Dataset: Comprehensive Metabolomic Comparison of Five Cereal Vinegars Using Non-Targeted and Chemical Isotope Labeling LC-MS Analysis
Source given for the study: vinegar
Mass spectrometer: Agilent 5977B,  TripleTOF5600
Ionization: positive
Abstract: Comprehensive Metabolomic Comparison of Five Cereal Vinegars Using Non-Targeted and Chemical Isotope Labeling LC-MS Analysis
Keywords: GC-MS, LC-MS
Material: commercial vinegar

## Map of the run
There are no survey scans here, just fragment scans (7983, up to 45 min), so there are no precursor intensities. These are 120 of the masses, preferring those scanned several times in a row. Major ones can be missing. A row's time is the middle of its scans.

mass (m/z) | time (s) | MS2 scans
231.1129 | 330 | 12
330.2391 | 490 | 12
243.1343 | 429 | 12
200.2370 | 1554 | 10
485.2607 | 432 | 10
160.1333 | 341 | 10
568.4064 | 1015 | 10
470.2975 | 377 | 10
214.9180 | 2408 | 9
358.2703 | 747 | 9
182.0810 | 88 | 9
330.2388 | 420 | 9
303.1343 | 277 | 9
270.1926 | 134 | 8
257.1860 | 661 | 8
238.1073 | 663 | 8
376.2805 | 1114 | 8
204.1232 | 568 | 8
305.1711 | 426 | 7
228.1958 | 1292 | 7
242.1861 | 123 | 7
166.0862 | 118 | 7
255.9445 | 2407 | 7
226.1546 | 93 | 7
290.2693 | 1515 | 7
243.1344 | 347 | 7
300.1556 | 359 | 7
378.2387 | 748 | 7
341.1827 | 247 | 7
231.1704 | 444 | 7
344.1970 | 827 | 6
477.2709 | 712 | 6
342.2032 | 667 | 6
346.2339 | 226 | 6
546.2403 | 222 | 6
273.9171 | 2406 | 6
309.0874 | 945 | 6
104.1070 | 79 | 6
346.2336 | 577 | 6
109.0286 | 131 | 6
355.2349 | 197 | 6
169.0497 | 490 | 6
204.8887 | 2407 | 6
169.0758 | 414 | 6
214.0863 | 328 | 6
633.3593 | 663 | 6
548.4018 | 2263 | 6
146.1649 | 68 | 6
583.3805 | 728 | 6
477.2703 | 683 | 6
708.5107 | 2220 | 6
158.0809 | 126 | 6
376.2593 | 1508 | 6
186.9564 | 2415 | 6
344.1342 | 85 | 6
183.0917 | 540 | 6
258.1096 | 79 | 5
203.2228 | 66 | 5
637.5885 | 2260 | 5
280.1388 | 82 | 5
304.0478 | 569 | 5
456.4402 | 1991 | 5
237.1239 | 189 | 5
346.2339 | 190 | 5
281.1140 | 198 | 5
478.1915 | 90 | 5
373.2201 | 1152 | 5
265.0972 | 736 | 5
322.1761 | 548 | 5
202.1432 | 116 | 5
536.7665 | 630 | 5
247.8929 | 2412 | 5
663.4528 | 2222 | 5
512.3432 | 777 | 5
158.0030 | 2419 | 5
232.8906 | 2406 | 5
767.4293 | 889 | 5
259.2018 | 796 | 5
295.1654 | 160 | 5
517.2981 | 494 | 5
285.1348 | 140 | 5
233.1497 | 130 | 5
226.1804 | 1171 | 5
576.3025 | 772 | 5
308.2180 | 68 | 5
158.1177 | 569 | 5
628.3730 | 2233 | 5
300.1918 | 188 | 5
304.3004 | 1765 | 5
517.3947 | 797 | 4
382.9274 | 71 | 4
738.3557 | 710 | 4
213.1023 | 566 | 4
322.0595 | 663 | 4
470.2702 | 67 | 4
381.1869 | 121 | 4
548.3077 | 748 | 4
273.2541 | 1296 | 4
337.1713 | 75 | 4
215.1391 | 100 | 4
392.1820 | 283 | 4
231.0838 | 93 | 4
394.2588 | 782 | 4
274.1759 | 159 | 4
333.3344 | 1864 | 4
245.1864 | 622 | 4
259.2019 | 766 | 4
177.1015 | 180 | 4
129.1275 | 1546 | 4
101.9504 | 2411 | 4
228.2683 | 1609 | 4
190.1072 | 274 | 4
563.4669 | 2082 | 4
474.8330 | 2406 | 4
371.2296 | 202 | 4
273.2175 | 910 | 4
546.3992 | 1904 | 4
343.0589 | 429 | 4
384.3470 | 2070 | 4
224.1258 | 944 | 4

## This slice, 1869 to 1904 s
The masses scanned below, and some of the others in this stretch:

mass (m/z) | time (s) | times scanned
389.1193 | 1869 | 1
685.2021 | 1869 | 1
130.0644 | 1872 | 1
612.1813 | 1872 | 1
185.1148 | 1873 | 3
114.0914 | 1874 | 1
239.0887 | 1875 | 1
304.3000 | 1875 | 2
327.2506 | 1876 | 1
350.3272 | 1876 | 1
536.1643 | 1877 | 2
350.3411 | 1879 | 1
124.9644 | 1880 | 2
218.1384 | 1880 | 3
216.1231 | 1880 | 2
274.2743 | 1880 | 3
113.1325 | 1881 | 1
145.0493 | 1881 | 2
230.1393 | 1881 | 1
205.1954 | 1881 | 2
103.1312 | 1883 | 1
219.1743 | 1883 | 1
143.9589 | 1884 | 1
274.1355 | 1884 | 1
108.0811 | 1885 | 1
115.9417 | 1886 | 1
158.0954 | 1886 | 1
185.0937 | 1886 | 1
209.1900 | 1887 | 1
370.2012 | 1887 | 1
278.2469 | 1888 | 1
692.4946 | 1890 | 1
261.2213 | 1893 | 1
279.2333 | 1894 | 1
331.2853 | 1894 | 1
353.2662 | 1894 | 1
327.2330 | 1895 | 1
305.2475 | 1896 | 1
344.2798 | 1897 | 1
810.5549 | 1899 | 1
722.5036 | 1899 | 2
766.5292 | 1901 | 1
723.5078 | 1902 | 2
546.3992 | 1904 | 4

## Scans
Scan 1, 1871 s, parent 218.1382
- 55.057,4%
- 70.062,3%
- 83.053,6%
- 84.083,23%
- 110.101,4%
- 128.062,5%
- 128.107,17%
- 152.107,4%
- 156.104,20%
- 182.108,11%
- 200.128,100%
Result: Precursor loses H2O to 200.128. Ion formula probably C10H20NO4+. Another ion of the same compound would help confirm this. (p = 0.76)

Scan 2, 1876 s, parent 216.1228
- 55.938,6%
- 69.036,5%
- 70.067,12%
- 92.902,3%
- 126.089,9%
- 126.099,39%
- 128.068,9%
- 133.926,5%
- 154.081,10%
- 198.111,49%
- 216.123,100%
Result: Ion formula C10H18NO4+; adduct and structure open. A better scan would help confirm this.

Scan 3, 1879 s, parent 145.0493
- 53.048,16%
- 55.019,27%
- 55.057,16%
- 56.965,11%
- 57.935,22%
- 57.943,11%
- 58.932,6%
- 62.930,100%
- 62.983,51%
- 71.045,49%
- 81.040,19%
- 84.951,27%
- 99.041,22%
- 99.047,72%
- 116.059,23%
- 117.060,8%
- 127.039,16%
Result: Precursor loses H2O to 127.039. Ion formula C6H9O4+; adduct and structure open. Much of the strong signal is not assigned to this ion.

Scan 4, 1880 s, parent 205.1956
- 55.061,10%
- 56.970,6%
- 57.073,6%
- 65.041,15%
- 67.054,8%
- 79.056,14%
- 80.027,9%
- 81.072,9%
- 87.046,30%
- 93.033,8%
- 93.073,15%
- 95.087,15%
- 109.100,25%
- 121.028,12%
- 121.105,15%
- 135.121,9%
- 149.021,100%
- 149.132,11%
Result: Precursor loses C4H8 to 149.132. Ion formula probably C15H25+. The call may need more than this one scan. Much of the strong signal is not assigned to this ion.

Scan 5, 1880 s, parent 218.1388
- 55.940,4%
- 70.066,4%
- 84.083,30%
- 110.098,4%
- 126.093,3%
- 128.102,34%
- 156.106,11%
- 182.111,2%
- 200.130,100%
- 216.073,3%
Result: Precursor loses H2O to 200.130. Ion formula probably C10H20NO4+. The call may need more than this one scan. (p = 0.84)

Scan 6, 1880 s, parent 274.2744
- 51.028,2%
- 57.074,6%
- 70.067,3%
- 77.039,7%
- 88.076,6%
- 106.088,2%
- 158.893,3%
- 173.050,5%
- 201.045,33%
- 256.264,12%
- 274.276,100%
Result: Precursor loses H2O to 256.264. Ion formula C16H36NO2+; adduct and structure open.

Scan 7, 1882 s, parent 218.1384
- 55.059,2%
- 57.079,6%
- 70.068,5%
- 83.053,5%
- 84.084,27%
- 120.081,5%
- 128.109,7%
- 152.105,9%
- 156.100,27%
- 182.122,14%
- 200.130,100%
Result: Ion formula probably C10H20NO4+. The call may need more than this one scan. (p = 0.75)

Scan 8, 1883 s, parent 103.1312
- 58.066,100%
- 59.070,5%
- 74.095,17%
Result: Likely Triethylamine, CCN(CC)CC (C6H15N, [M+H]+). (p = 0.76) Likely class: Organonitrogen compounds. The selected precursor is its M+1 isotope peak.

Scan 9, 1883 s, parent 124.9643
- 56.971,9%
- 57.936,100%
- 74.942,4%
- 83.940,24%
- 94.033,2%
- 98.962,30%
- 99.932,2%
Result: Reads as inorganic or metal-containing ion. (p = 0.80)

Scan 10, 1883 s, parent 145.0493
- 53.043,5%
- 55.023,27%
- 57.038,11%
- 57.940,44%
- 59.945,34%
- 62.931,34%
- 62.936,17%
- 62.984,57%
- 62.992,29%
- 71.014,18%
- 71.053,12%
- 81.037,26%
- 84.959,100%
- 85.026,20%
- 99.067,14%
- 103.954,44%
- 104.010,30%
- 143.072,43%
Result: Ion formula probably C6H9O4+. Much of the strong signal is not assigned to this ion.

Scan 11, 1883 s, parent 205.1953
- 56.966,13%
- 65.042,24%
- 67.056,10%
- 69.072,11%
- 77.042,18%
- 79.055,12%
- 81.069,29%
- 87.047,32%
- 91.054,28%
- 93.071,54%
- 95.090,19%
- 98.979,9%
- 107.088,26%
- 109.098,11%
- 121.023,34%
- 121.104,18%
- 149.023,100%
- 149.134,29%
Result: Precursor loses C4H8 to 149.134. Ion formula C15H25+; adduct and structure open. Much of the strong signal is not assigned to this ion.

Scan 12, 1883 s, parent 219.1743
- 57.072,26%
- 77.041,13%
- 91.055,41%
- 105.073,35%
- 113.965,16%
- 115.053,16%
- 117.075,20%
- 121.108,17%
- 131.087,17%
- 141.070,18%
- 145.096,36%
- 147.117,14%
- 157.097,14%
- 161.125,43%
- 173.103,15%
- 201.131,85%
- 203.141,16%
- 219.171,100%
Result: Fragments with one fitting formula: 147.117 C11H15+, 91.055 C7H7+. Often a marker: 91.055 (benzyl or tropylium); isomers are possible. No formula scored well. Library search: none.

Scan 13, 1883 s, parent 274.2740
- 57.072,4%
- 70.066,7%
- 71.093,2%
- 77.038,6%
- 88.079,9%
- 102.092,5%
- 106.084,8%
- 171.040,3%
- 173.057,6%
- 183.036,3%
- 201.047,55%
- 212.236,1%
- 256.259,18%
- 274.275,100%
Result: Ion C16H36NO2+, likely [M+NH4]+ of C16H32O2; structure open.

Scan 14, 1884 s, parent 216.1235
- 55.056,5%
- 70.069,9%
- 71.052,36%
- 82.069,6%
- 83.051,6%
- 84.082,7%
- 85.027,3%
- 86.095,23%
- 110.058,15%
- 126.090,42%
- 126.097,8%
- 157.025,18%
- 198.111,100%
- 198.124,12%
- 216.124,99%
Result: Ion formula probably C10H18NO4+. The call may need more than this one scan.

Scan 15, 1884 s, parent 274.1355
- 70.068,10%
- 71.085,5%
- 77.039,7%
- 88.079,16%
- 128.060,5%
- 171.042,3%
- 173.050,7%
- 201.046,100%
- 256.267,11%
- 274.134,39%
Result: Ion formula probably C16H21NOP+. (p = 0.56)

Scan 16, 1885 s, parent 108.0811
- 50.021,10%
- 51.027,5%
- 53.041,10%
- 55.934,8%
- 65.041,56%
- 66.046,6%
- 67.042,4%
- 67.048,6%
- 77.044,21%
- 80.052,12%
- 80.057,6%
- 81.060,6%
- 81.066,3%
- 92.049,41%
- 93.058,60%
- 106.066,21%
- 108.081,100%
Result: Ion formula C7H10N+; adduct and structure open. A better scan would help confirm this.

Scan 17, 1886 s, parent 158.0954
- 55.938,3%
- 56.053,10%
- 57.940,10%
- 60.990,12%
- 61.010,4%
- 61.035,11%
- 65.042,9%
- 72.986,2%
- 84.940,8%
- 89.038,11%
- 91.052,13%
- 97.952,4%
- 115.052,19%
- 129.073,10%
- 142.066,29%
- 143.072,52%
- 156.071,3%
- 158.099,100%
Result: Fragments with one fitting formula: 89.038 C7H5+. No formula scored well. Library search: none.

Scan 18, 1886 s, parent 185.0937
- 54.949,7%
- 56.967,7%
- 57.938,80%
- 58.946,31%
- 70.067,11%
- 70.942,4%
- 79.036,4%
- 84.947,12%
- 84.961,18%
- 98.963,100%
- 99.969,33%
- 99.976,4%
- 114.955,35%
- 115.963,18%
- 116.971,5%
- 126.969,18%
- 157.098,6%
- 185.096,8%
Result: Reads as inorganic or metal-containing ion. (p = 0.80)

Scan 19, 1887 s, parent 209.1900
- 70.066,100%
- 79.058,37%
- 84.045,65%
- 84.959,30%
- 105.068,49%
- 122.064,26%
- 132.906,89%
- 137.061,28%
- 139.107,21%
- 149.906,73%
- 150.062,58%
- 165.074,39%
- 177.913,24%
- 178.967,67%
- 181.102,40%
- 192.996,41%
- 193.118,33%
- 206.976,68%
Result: No formula scored well. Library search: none.

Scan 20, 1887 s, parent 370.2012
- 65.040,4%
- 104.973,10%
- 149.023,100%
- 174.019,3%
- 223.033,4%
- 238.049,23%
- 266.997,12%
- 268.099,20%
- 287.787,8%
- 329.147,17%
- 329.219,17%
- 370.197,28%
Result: Ion formula probably C22H28NO4+. (p = 0.75)

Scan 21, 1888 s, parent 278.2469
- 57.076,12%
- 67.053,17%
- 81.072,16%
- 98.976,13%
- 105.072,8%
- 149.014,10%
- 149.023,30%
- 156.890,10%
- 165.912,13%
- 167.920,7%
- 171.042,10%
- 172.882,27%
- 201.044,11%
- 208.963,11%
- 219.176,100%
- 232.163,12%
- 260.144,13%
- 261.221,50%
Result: Precursor loses NH3 to 261.221. Ion formula probably C18H32NO+.

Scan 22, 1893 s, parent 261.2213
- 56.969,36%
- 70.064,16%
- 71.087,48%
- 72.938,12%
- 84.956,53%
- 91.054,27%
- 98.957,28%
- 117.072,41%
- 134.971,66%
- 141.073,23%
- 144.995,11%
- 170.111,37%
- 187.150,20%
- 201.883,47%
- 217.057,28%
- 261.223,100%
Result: Fragments with one fitting formula: 91.054 C7H7+, 71.087 C5H11+. Often a marker: 91.054 (benzyl or tropylium); isomers are possible. No formula scored well. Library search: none.

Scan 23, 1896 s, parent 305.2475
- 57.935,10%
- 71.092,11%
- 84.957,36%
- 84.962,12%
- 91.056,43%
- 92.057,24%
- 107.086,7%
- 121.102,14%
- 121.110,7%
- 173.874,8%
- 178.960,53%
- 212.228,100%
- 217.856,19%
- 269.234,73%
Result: Ion formula probably C20H33O2+.

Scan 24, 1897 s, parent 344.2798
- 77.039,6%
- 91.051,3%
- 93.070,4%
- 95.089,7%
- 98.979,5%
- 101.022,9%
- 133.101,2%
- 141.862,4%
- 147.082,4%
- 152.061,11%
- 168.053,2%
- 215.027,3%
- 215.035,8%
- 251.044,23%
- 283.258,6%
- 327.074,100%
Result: Ion formula C19H38NO4+; adduct and structure open. Much of the strong signal is not assigned to this ion.

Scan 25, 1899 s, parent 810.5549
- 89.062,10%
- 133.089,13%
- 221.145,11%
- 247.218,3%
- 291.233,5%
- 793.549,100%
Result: Ion formula probably C41H80NO14+. A better scan would help confirm this.

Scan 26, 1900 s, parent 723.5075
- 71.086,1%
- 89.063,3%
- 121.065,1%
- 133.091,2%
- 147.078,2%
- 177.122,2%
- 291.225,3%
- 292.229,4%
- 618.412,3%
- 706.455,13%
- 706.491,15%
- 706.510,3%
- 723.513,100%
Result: Ion formula probably C37H72NO12+. The selected precursor is its M+1 isotope peak.

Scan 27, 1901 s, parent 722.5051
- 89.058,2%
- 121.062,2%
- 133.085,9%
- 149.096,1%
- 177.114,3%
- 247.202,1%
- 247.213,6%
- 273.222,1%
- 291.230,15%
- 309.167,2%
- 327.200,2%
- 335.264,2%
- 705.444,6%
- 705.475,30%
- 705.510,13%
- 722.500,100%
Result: Ion formula probably C37H72NO12+. (p = 0.53)

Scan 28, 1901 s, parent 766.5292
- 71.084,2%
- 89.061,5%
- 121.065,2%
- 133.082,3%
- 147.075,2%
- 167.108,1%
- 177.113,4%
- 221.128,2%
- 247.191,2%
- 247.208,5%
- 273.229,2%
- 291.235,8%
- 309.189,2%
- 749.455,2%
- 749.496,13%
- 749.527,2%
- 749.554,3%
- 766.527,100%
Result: Ion formula probably C39H76NO13+.

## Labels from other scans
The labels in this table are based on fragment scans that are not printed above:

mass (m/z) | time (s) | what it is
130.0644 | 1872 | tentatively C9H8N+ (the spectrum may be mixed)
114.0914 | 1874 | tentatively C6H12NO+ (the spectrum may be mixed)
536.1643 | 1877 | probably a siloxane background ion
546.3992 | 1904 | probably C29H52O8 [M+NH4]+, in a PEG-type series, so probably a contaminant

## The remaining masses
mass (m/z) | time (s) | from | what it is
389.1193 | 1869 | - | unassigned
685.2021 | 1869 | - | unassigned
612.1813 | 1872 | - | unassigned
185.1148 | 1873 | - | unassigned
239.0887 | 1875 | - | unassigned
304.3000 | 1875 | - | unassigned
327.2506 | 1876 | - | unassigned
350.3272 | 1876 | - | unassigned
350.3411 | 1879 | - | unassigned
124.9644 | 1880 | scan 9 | probably an inorganic or metal-containing ion
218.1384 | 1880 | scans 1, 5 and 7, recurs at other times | tentatively C10H20NO4+ (perhaps background, or a peak's tail)
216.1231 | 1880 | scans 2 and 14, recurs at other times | probably C10H18NO4+ (perhaps background, or a peak's tail)
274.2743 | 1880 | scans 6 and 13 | probably C16H32O2 [M+NH4]+
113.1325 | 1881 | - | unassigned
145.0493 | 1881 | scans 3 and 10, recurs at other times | probably C6H9O4+ (the spectrum may be mixed) (perhaps background, or a peak's tail)
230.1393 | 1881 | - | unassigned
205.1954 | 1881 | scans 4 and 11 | tentatively C15H25+ (the spectrum may be mixed)
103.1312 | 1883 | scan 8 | perhaps an isotope peak of C6H16N+
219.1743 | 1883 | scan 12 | unassigned
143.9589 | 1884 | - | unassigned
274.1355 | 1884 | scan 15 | tentatively C16H21NOP+
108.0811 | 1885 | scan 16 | probably C7H10N+
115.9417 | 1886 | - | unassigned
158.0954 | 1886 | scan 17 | unassigned
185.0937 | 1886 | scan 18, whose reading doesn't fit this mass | unassigned
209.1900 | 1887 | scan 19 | unassigned
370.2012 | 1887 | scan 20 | tentatively C22H28NO4+
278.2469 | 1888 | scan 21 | tentatively C18H32NO+
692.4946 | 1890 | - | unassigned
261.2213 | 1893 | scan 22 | unassigned
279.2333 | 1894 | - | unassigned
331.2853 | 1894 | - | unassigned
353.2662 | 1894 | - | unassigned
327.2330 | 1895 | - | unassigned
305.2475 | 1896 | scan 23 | tentatively C20H33O2+
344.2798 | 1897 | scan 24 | probably C19H38NO4+ (the spectrum may be mixed)
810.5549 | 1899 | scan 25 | tentatively C41H80NO14+
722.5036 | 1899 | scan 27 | tentatively C37H72NO12+, in a PEG-type series, so probably a contaminant
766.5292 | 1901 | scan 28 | tentatively C39H76NO13+
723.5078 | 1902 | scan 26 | perhaps an isotope peak of C37H72NO12+